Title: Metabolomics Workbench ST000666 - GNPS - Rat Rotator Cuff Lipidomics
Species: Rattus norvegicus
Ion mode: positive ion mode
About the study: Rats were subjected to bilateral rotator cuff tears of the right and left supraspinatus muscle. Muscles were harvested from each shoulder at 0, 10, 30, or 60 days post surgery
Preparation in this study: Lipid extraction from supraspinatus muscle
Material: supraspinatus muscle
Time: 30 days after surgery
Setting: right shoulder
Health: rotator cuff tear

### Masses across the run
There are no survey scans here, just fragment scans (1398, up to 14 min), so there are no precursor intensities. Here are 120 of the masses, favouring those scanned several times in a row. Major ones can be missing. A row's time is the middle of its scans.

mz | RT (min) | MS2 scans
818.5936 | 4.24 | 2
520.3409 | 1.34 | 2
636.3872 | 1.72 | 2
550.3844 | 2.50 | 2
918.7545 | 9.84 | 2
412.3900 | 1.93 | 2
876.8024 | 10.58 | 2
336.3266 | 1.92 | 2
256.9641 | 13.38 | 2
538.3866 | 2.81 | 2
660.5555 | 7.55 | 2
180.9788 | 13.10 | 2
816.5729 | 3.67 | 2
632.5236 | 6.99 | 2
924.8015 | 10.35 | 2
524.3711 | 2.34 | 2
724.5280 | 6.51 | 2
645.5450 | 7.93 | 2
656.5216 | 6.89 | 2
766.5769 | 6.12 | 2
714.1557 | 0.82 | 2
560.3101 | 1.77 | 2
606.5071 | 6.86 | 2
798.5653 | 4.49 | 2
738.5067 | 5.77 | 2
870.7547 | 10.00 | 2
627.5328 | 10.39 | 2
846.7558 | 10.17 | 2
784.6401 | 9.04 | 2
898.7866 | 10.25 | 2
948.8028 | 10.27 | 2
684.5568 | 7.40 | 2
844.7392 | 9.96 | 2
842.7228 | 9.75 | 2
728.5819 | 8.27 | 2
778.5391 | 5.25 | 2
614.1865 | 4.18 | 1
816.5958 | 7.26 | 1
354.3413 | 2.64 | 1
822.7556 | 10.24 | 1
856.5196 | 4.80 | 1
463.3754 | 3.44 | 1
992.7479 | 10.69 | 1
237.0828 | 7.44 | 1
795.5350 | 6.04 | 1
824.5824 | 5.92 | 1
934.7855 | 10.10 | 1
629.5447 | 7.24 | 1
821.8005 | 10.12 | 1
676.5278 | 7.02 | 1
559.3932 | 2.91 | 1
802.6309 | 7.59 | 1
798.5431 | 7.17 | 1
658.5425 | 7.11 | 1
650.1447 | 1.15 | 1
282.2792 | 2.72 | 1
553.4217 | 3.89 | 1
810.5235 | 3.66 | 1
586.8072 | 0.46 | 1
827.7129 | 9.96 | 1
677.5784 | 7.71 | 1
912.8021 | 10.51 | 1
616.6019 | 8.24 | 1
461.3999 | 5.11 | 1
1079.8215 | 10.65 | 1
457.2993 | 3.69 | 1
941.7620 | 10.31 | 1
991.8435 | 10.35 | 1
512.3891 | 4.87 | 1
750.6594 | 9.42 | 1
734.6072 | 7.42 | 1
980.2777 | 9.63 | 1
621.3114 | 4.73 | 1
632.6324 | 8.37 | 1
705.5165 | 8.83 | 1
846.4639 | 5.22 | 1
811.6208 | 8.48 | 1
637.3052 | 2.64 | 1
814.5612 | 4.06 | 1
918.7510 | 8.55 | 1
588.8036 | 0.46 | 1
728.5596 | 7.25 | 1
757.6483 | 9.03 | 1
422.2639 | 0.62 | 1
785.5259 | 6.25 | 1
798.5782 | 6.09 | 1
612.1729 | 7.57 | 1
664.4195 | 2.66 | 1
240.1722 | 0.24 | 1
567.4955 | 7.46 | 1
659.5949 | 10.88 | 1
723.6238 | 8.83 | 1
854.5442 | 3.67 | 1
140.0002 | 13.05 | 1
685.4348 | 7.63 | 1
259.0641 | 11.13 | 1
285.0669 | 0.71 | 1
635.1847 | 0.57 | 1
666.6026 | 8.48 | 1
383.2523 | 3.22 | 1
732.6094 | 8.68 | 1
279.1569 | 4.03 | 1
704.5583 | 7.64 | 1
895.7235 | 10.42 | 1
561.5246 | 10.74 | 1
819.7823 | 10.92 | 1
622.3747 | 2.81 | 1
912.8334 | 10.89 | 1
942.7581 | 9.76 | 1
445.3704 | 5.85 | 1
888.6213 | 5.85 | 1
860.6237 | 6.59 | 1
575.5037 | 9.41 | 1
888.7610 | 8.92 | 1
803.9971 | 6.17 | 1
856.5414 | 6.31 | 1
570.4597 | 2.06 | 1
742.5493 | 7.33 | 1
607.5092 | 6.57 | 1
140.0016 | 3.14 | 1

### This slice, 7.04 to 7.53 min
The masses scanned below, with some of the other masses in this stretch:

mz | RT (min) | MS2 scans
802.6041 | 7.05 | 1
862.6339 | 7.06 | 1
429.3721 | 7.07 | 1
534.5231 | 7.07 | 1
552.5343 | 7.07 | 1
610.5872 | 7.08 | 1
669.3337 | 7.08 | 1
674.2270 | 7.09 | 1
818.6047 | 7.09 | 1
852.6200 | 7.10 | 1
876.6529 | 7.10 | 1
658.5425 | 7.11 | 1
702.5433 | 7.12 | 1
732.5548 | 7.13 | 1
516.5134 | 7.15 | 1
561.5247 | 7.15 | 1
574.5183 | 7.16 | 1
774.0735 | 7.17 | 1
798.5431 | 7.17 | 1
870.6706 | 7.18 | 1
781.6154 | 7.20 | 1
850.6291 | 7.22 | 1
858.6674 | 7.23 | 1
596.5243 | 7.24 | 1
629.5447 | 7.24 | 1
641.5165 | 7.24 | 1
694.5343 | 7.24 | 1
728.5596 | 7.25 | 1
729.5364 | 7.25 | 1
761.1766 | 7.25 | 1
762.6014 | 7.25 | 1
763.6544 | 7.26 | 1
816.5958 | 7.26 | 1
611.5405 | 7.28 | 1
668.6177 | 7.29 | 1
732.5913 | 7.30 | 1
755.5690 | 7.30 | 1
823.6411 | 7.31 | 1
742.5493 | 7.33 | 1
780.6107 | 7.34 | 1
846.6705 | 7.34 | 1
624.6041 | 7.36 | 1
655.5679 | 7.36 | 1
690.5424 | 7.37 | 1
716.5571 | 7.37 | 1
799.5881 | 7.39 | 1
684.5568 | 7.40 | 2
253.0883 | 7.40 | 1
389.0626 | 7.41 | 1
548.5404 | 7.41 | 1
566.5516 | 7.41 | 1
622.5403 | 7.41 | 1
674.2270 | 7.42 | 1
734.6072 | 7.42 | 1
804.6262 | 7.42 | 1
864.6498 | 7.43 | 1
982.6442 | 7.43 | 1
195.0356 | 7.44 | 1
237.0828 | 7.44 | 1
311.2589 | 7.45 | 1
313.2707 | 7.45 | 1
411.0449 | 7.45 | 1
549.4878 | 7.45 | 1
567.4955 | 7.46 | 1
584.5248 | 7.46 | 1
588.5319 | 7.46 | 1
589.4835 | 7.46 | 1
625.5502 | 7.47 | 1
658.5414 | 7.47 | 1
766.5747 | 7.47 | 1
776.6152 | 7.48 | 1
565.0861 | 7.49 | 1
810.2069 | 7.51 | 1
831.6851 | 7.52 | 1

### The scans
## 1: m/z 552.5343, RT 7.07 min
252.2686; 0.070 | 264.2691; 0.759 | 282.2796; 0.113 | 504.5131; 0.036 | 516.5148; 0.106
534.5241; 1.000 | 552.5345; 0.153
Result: [M+H]+ of Cer 18:1;O2/17:0, C35H69NO3 (rule-based lipid annotation).
Peak assignments: 552.5345 C35H70NO3+ precursor | 534.5241 C35H68NO2+ | 516.5148 C35H66NO+ | 282.2796 C18H36NO+ | 264.2691 C18H34N+ | 252.2686 C17H34N+

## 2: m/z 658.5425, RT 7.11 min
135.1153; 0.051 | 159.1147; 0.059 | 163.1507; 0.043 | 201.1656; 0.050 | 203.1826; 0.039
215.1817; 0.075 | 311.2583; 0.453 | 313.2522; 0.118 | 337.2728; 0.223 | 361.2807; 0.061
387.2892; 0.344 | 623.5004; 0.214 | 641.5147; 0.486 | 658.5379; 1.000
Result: Level 3: DG 38:6 | C41H68O5 | [M+NH4]+.
Peak assignments: 658.5379 C41H72NO5+ precursor | 641.5147 C41H69O5+ | 387.2892 C25H39O3+ | 337.2728 C21H37O3+ | 313.2522 C22H33O+ | 311.2583 C19H35O3+

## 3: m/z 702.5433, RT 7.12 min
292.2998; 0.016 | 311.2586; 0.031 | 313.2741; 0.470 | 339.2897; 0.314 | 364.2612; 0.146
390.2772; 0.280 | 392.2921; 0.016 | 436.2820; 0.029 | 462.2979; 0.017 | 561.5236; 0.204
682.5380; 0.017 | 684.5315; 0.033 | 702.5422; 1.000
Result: Ion formula C39H77NO7P+; adduct and structure open. Confidence 1.00.
Peak assignments: 702.5422 C39H77NO7P+ precursor | 684.5315 C39H75NO6P+ | 561.5236 C37H69O3+ | 436.2820 C21H43NO6P+ | 390.2772 C20H41NO4P+ | 364.2612 C18H39NO4P+ | 339.2897 C21H39O3+ | 313.2741 C19H37O3+ | 311.2586 C19H35O3+

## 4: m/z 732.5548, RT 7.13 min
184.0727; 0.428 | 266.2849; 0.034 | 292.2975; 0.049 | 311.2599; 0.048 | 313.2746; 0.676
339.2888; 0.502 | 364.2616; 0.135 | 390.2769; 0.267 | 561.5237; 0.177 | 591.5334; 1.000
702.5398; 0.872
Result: Ion formula C40H79NO8P+; adduct and structure open. Confidence 0.97. Class: Glycerophospholipids.
Peak assignments: 591.5334 C38H71O4+ | 561.5237 C37H69O3+ | 390.2769 C20H41NO4P+ | 364.2616 C18H39NO4P+ | 339.2888 C21H39O3+ | 313.2746 C19H37O3+ | 311.2599 C19H35O3+ | 184.0727 C5H15NO4P+

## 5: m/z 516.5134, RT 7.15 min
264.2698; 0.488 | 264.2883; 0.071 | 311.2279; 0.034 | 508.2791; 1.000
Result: Appears at about the same time as scan 1, and together they fit one molecule, C35H69NO3, as [M+H]+ there and [M+H-2H2O]+ here. The ion is then C35H66NO+.

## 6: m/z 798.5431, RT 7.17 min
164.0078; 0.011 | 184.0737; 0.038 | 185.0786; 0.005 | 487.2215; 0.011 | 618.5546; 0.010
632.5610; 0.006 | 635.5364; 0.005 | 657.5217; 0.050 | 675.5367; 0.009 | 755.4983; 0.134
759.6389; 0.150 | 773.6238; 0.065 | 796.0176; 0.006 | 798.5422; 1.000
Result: Tentative composition C47H77NO7P+. A better scan would help confirm this.

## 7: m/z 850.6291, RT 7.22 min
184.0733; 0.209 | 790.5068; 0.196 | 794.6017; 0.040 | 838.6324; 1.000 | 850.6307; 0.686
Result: Tentative composition C49H89NO8P+.
Peak assignments: 850.6307 C49H89NO8P+ precursor | 184.0733 C5H15NO4P+

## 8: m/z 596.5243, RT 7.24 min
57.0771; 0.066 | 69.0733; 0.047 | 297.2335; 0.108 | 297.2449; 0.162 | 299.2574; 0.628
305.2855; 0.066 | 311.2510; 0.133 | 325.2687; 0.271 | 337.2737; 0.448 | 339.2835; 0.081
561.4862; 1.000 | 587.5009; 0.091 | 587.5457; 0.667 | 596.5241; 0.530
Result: DG 15:0_18:2, C36H66O5, [M+NH4]+; diacylglycerol by its class-specific fragments. Double-bond positions are not determined.
Peak assignments: 596.5241 C36H70NO5+ precursor | 561.4862 C36H65O4+ | 337.2737 C21H37O3+ | 305.2855 C21H37O+ | 299.2574 C18H35O3+ | 297.2449 C21H31N+•

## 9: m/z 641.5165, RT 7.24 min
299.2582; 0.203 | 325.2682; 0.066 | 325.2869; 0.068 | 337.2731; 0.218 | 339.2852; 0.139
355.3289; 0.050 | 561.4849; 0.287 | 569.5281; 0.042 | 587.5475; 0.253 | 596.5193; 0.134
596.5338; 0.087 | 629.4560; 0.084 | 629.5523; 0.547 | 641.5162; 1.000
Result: Tentative composition C41H69O5+. A better scan would help confirm this.

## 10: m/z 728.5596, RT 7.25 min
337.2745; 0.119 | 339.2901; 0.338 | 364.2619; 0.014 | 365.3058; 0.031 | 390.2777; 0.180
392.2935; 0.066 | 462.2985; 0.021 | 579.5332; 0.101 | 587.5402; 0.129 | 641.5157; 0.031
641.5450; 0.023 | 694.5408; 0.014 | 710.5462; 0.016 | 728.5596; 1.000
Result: Ion formula C41H79NO7P+; adduct and structure open. Confidence 0.99.
Peak assignments: 728.5596 C41H79NO7P+ precursor | 710.5462 C41H77NO6P+ | 587.5402 C39H71O3+ | 579.5332 C37H71O4+ | 462.2985 C23H45NO6P+ | 365.3058 C23H41O3+ | 339.2901 C21H39O3+ | 337.2745 C21H37O3+

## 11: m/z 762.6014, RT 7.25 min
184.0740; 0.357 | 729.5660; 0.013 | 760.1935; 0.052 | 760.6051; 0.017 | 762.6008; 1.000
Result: PC 34:0, C42H84NO8P, [M+H]+; phosphatidylcholine by its class-specific fragments. Sum composition; the individual chains are not resolved.
Peak assignments: 762.6008 C42H85NO8P+ precursor | 184.0740 C5H15NO4P+

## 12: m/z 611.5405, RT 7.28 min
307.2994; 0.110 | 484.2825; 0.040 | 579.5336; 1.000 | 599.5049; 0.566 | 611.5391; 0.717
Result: Likely inorganic or metal-containing ion. Confidence 0.80.

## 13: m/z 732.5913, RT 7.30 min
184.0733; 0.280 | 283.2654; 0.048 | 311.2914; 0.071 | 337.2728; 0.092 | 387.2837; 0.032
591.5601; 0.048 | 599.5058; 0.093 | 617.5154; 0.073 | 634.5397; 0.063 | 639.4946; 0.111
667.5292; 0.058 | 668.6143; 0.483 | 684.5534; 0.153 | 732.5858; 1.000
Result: [M+H]+ of PC O-33:1, C41H82NO7P (rule-based lipid annotation).
Peak assignments: 732.5858 C41H83NO7P+ precursor | 667.5292 C39H74NO5P+• | 599.5058 C39H67O4+ | 337.2728 C21H37O3+ | 184.0733 C5H15NO4P+

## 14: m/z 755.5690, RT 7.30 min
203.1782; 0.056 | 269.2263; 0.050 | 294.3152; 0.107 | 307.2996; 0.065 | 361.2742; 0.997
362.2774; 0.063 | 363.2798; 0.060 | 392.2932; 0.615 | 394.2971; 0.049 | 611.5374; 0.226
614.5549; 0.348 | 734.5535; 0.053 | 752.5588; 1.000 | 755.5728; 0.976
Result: Tentative composition C42H80N2O7P+. Confidence 0.86.
Peak assignments: 755.5728 C42H80N2O7P+ precursor | 361.2742 C23H37O3+ | 307.2996 C21H39O+ | 294.3152 C20H40N+ | 269.2263 C20H29+

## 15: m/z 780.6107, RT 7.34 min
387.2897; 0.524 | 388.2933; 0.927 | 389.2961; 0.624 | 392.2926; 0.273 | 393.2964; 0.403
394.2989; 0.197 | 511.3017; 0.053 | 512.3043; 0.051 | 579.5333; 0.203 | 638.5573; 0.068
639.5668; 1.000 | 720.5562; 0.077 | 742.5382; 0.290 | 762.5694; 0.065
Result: Tentative composition C42H87NO9P+. Another ion of the same compound would help confirm this.

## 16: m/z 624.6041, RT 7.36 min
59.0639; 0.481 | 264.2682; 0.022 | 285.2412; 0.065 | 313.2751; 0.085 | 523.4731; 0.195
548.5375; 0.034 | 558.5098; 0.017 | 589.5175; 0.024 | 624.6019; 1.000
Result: Likely inorganic or metal-containing ion. A better scan would help confirm this. Confidence 0.78.

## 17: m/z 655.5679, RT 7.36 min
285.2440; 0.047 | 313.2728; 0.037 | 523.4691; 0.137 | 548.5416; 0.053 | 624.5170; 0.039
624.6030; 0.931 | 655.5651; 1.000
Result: Likely inorganic or metal-containing ion. Confidence 0.80.

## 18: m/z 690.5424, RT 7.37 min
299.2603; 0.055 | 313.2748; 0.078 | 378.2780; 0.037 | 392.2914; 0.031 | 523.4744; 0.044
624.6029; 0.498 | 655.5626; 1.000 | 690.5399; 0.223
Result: Ion formula C38H77NO7P+; adduct and structure open. Much of the strong signal is not assigned to this ion.

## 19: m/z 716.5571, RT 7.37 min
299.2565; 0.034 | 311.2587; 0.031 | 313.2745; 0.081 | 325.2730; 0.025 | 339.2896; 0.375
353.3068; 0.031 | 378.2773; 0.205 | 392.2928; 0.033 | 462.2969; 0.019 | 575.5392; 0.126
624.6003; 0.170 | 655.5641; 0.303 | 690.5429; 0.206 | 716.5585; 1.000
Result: C40H79NO7P+; most likely C40H78NO7P as [M+H]+. No structure assigned. Confidence 0.90.
Peak assignments: 716.5585 C40H79NO7P+ precursor | 690.5429 C38H77NO7P+ | 575.5392 C38H71O3+ | 462.2969 C23H45NO6P+ | 392.2928 C20H43NO4P+ | 378.2773 C19H41NO4P+ | 353.3068 C22H41O3+ | 339.2896 C21H39O3+ | 325.2730 C20H37O3+ | 313.2745 C19H37O3+ | 311.2587 C19H35O3+

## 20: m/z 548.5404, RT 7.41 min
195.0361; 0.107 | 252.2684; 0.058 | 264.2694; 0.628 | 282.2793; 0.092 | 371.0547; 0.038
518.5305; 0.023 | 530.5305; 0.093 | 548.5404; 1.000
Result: Ion formula C36H70NO2+; adduct and structure open. Confidence 1.00.
Peak assignments: 548.5404 C36H70NO2+ precursor | 530.5305 C36H68NO+ | 282.2793 C18H36NO+ | 264.2694 C18H34N+ | 252.2684 C17H34N+

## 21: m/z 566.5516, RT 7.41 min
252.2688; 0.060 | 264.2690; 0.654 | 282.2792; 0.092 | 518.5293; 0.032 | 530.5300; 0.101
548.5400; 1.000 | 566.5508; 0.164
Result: Fragments are those of a ceramide. Mass fits Cer 18:1;O2/18:0, C36H71NO3, as [M+H]+.
Peak assignments: 566.5508 C36H72NO3+ precursor | 548.5400 C36H70NO2+ | 530.5300 C36H68NO+ | 282.2792 C18H36NO+ | 264.2690 C18H34N+ | 252.2688 C17H34N+

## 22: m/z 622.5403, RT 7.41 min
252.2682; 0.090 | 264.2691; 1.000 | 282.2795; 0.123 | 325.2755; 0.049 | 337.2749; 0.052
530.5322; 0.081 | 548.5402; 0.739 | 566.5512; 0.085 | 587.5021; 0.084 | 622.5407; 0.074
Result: Tentative composition C38H72NO5+. Confidence 0.77.
Peak assignments: 622.5407 C38H72NO5+ precursor | 587.5021 C38H67O4+ | 566.5512 C36H72NO3+ | 548.5402 C36H70NO2+ | 530.5322 C36H68NO+ | 337.2749 C21H37O3+ | 325.2755 C20H37O3+ | 282.2795 C18H36NO+ | 264.2691 C18H34N+ | 252.2682 C17H34N+

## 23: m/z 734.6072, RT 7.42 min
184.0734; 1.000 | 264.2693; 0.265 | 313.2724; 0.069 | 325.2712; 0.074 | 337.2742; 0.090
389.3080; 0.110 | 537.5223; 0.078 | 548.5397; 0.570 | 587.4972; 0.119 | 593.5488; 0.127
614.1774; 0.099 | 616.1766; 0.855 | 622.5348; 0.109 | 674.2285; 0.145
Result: [M+H]+ of PC O-33:0, C41H84NO7P (rule-based lipid annotation).
Peak assignments: 622.5348 C38H73NO3P+ | 593.5488 C38H73O4+ | 548.5397 C36H70NO2+ | 537.5223 C35H69O3+ | 337.2742 C21H37O3+ | 313.2724 C19H37O3+ | 264.2693 C18H34N+ | 184.0734 C5H15NO4P+

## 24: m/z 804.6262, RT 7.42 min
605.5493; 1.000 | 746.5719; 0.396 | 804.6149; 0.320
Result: Tentative composition C46H88NNaO6P+. Another ion of the same compound would help confirm this.

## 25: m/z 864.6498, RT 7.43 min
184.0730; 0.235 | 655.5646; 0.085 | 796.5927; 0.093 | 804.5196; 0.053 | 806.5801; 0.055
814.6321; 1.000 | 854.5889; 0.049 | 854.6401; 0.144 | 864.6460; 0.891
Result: Probably PC 42:5, C50H90NO8P, as [M+H]+. Confidence 0.73.
Peak assignments: 864.6460 C50H91NO8P+ precursor | 814.6321 C46H89NO8P+ | 655.5646 C43H75O4+ | 184.0730 C5H15NO4P+

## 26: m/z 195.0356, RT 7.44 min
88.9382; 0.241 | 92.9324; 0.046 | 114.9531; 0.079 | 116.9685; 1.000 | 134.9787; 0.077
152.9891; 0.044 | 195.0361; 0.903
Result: Likely inorganic or metal-containing ion. Confidence 0.80.

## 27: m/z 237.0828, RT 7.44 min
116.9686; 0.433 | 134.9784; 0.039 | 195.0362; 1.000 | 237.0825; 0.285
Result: Likely inorganic or metal-containing ion. Confidence 0.93.

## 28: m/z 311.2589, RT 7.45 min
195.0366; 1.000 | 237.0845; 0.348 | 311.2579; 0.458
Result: Ion formula C19H35O3+; adduct and structure open. May be an in-source fragment. Much of the strong signal is not assigned to this ion.

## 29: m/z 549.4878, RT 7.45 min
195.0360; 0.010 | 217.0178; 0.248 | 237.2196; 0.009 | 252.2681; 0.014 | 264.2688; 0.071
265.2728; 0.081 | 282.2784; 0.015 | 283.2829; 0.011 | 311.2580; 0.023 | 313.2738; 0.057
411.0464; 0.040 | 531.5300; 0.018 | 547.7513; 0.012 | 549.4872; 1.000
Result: Ion formula C35H65O4+; adduct and structure open. Another ion of the same compound would help confirm this.

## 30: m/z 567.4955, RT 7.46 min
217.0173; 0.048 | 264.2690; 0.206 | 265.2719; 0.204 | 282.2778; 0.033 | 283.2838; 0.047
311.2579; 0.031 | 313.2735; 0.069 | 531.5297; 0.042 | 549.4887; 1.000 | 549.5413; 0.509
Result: C35H67O5+; most likely C35H66O5 as [M+H]+. No structure assigned. Confidence 0.97.
Peak assignments: 549.4887 C35H65O4+ | 313.2735 C19H37O3+

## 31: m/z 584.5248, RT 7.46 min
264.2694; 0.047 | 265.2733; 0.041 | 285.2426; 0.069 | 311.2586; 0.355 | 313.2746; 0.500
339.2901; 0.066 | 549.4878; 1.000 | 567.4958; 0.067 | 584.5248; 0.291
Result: diacylglycerol; DG 16:0_16:1; C35H66O5; [M+NH4]+. Chain lengths come from the fragments; sn-positions and double-bond positions are open.
Peak assignments: 584.5248 C35H70NO5+ precursor | 567.4958 C35H67O5+ | 549.4878 C35H65O4+ | 339.2901 C21H39O3+ | 313.2746 C19H37O3+ | 311.2586 C19H35O3+ | 285.2426 C17H33O3+ | 264.2694 C18H34N+

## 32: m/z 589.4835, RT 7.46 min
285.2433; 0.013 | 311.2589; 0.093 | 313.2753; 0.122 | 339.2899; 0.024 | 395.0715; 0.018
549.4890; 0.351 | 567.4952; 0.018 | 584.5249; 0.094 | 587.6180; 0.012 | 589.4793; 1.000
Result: Tentative formulas, best first: C37H65O5+, score 0.73. Top candidate: [M+H]+ of C37H64O5. If C37H65O5+: fragments: 339.2899 C21H39O3+, 313.2753 C19H37O3+, 311.2589 C19H35O3+.

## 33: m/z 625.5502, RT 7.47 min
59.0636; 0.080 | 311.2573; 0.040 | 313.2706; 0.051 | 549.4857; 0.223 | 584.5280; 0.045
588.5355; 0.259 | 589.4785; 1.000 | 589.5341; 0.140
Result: Tentative composition C37H73N2O5+. Another ion of the same compound would help confirm this. Much of the strong signal is not assigned to this ion.

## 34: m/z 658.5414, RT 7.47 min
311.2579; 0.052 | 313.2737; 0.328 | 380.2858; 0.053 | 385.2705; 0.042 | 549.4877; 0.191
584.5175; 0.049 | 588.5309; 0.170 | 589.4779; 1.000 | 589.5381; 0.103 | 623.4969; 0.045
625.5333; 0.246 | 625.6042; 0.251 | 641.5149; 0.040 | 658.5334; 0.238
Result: Tentative composition C41H72NO5+.

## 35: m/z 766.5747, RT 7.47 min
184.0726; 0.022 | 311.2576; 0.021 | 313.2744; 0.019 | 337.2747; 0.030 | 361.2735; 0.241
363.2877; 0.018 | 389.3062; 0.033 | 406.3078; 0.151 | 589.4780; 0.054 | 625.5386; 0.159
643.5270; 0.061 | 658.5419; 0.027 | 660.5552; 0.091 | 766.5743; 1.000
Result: Ion formula C44H81NO7P+; adduct and structure open. Confidence 0.91. Class: Glycerophospholipids. A better scan would help confirm this.
Peak assignments: 766.5743 C44H81NO7P+ precursor | 589.4780 C37H66O3P+ | 406.3078 C21H45NO4P+ | 389.3062 C25H41O3+ | 361.2735 C23H37O3+ | 337.2747 C21H37O3+ | 313.2744 C19H37O3+ | 311.2576 C19H35O3+ | 184.0726 C5H15NO4P+

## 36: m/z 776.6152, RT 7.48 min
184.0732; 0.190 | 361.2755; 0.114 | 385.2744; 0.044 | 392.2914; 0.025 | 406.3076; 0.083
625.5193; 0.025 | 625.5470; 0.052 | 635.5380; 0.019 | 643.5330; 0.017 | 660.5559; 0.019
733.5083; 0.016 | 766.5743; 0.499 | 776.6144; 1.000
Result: Tentative composition C43H87NO8P+. A better scan would help confirm this.

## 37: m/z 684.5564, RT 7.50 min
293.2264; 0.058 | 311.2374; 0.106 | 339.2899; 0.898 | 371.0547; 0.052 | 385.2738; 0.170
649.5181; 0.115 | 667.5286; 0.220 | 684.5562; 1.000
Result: [M+NH4]+ of DG 18:1_22:6, C43H70O5 (rule-based lipid annotation).
Peak assignments: 684.5562 C43H74NO5+ precursor | 667.5286 C43H71O5+ | 649.5181 C43H69O4+ | 385.2738 C25H37O3+ | 339.2899 C21H39O3+ | 311.2374 C22H31O+ | 293.2264 C22H29+

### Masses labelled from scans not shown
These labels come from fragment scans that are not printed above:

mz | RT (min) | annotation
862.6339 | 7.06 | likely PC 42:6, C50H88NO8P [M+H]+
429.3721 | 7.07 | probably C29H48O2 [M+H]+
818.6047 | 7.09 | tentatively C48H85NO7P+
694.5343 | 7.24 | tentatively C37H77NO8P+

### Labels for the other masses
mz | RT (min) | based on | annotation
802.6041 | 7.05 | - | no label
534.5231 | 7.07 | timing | probably [M+H-H2O]+ of the molecule that gives 552.5343 (Cer 18:1;O2/17:0)
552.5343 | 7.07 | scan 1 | Cer 18:1;O2/17:0, C35H69NO3 [M+H]+
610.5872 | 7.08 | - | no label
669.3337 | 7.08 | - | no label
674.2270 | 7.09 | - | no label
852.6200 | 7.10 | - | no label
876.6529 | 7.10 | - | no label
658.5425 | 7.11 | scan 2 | DG 38:6, C41H68O5 [M+NH4]+
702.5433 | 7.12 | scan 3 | C39H77NO7P+
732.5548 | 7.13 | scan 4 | C40H79NO8P+
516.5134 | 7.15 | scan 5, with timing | probably [M+H-2H2O]+ of the molecule that gives 552.5343 (Cer 18:1;O2/17:0)
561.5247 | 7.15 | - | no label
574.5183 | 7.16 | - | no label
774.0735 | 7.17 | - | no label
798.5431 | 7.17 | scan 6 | tentatively C47H77NO7P+
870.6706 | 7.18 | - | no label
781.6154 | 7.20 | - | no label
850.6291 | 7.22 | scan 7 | tentatively C49H89NO8P+
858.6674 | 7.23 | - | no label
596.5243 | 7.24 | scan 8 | DG 15:0_18:2, C36H66O5 [M+NH4]+
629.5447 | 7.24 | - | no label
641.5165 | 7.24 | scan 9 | tentatively C41H69O5+
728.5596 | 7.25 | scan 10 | C41H79NO7P+
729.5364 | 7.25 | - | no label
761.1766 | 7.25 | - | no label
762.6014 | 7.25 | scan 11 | PC 34:0, C42H84NO8P [M+H]+
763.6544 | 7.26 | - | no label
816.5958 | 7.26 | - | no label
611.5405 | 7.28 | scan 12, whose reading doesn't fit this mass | no label
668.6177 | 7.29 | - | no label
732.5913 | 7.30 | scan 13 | PC O-33:1, C41H82NO7P [M+H]+
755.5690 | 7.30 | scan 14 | tentatively C42H80N2O7P+
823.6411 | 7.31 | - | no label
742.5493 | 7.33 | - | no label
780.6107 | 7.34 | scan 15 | tentatively C42H87NO9P+
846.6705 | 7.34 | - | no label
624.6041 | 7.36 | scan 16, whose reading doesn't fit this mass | no label
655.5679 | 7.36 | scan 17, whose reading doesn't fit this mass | no label
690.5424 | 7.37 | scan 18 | probably C38H77NO7P+ (the spectrum may be mixed)
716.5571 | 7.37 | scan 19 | probably C40H78NO7P [M+H]+
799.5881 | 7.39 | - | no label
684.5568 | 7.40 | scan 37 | DG 18:1_22:6, C43H70O5 [M+NH4]+
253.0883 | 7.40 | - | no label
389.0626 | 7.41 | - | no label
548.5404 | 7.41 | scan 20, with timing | probably [M+H-H2O]+ of the molecule that gives 566.5516 (Cer 18:1;O2/18:0)
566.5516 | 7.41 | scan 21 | Cer 18:1;O2/18:0, C36H71NO3 [M+H]+
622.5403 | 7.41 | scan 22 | tentatively C38H72NO5+
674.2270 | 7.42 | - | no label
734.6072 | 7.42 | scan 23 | PC O-33:0, C41H84NO7P [M+H]+
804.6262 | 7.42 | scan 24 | tentatively C46H88NNaO6P+
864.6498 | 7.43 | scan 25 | likely PC 42:5, C50H90NO8P [M+H]+
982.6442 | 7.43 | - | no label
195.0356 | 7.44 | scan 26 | probably an inorganic or metal-containing ion
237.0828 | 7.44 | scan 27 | probably an inorganic or metal-containing ion
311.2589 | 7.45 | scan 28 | probably C19H35O3+ (the spectrum may be mixed)
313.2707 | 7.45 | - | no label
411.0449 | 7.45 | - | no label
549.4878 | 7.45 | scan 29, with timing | probably [M+H-H2O]+ of the molecule that gives 584.5248 (DG 16:0_16:1)
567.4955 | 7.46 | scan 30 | probably C35H66O5 [M+H]+
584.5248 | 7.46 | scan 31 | DG 16:0_16:1, C35H66O5 [M+NH4]+
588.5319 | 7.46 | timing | probably [M+Na]+ of the molecule that gives 566.5516 (Cer 18:1;O2/18:0)
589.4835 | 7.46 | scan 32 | no label
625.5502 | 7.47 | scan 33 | tentatively C37H73N2O5+ (the spectrum may be mixed)
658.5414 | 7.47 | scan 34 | tentatively C41H72NO5+
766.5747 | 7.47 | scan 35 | probably C44H81NO7P+
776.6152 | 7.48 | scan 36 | tentatively C43H87NO8P+
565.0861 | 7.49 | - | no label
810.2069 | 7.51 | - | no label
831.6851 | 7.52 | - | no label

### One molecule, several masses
- At 7.07 min, 3 masses probably come from one molecule, Cer 18:1;O2/17:0 (C35H69NO3): 552.5343 [M+H]+, 534.5231 [M+H-H2O]+ and 516.5134 [M+H-2H2O]+.
- At 7.41 min, 3 masses probably come from one molecule, Cer 18:1;O2/18:0 (C36H71NO3): 566.5516 [M+H]+, 588.5319 [M+Na]+ and 548.5404 [M+H-H2O]+.
- At 7.46 min, 2 masses probably come from one molecule, DG 16:0_16:1 (C35H66O5): 584.5248 [M+NH4]+ and 549.4878 [M+H-H2O]+.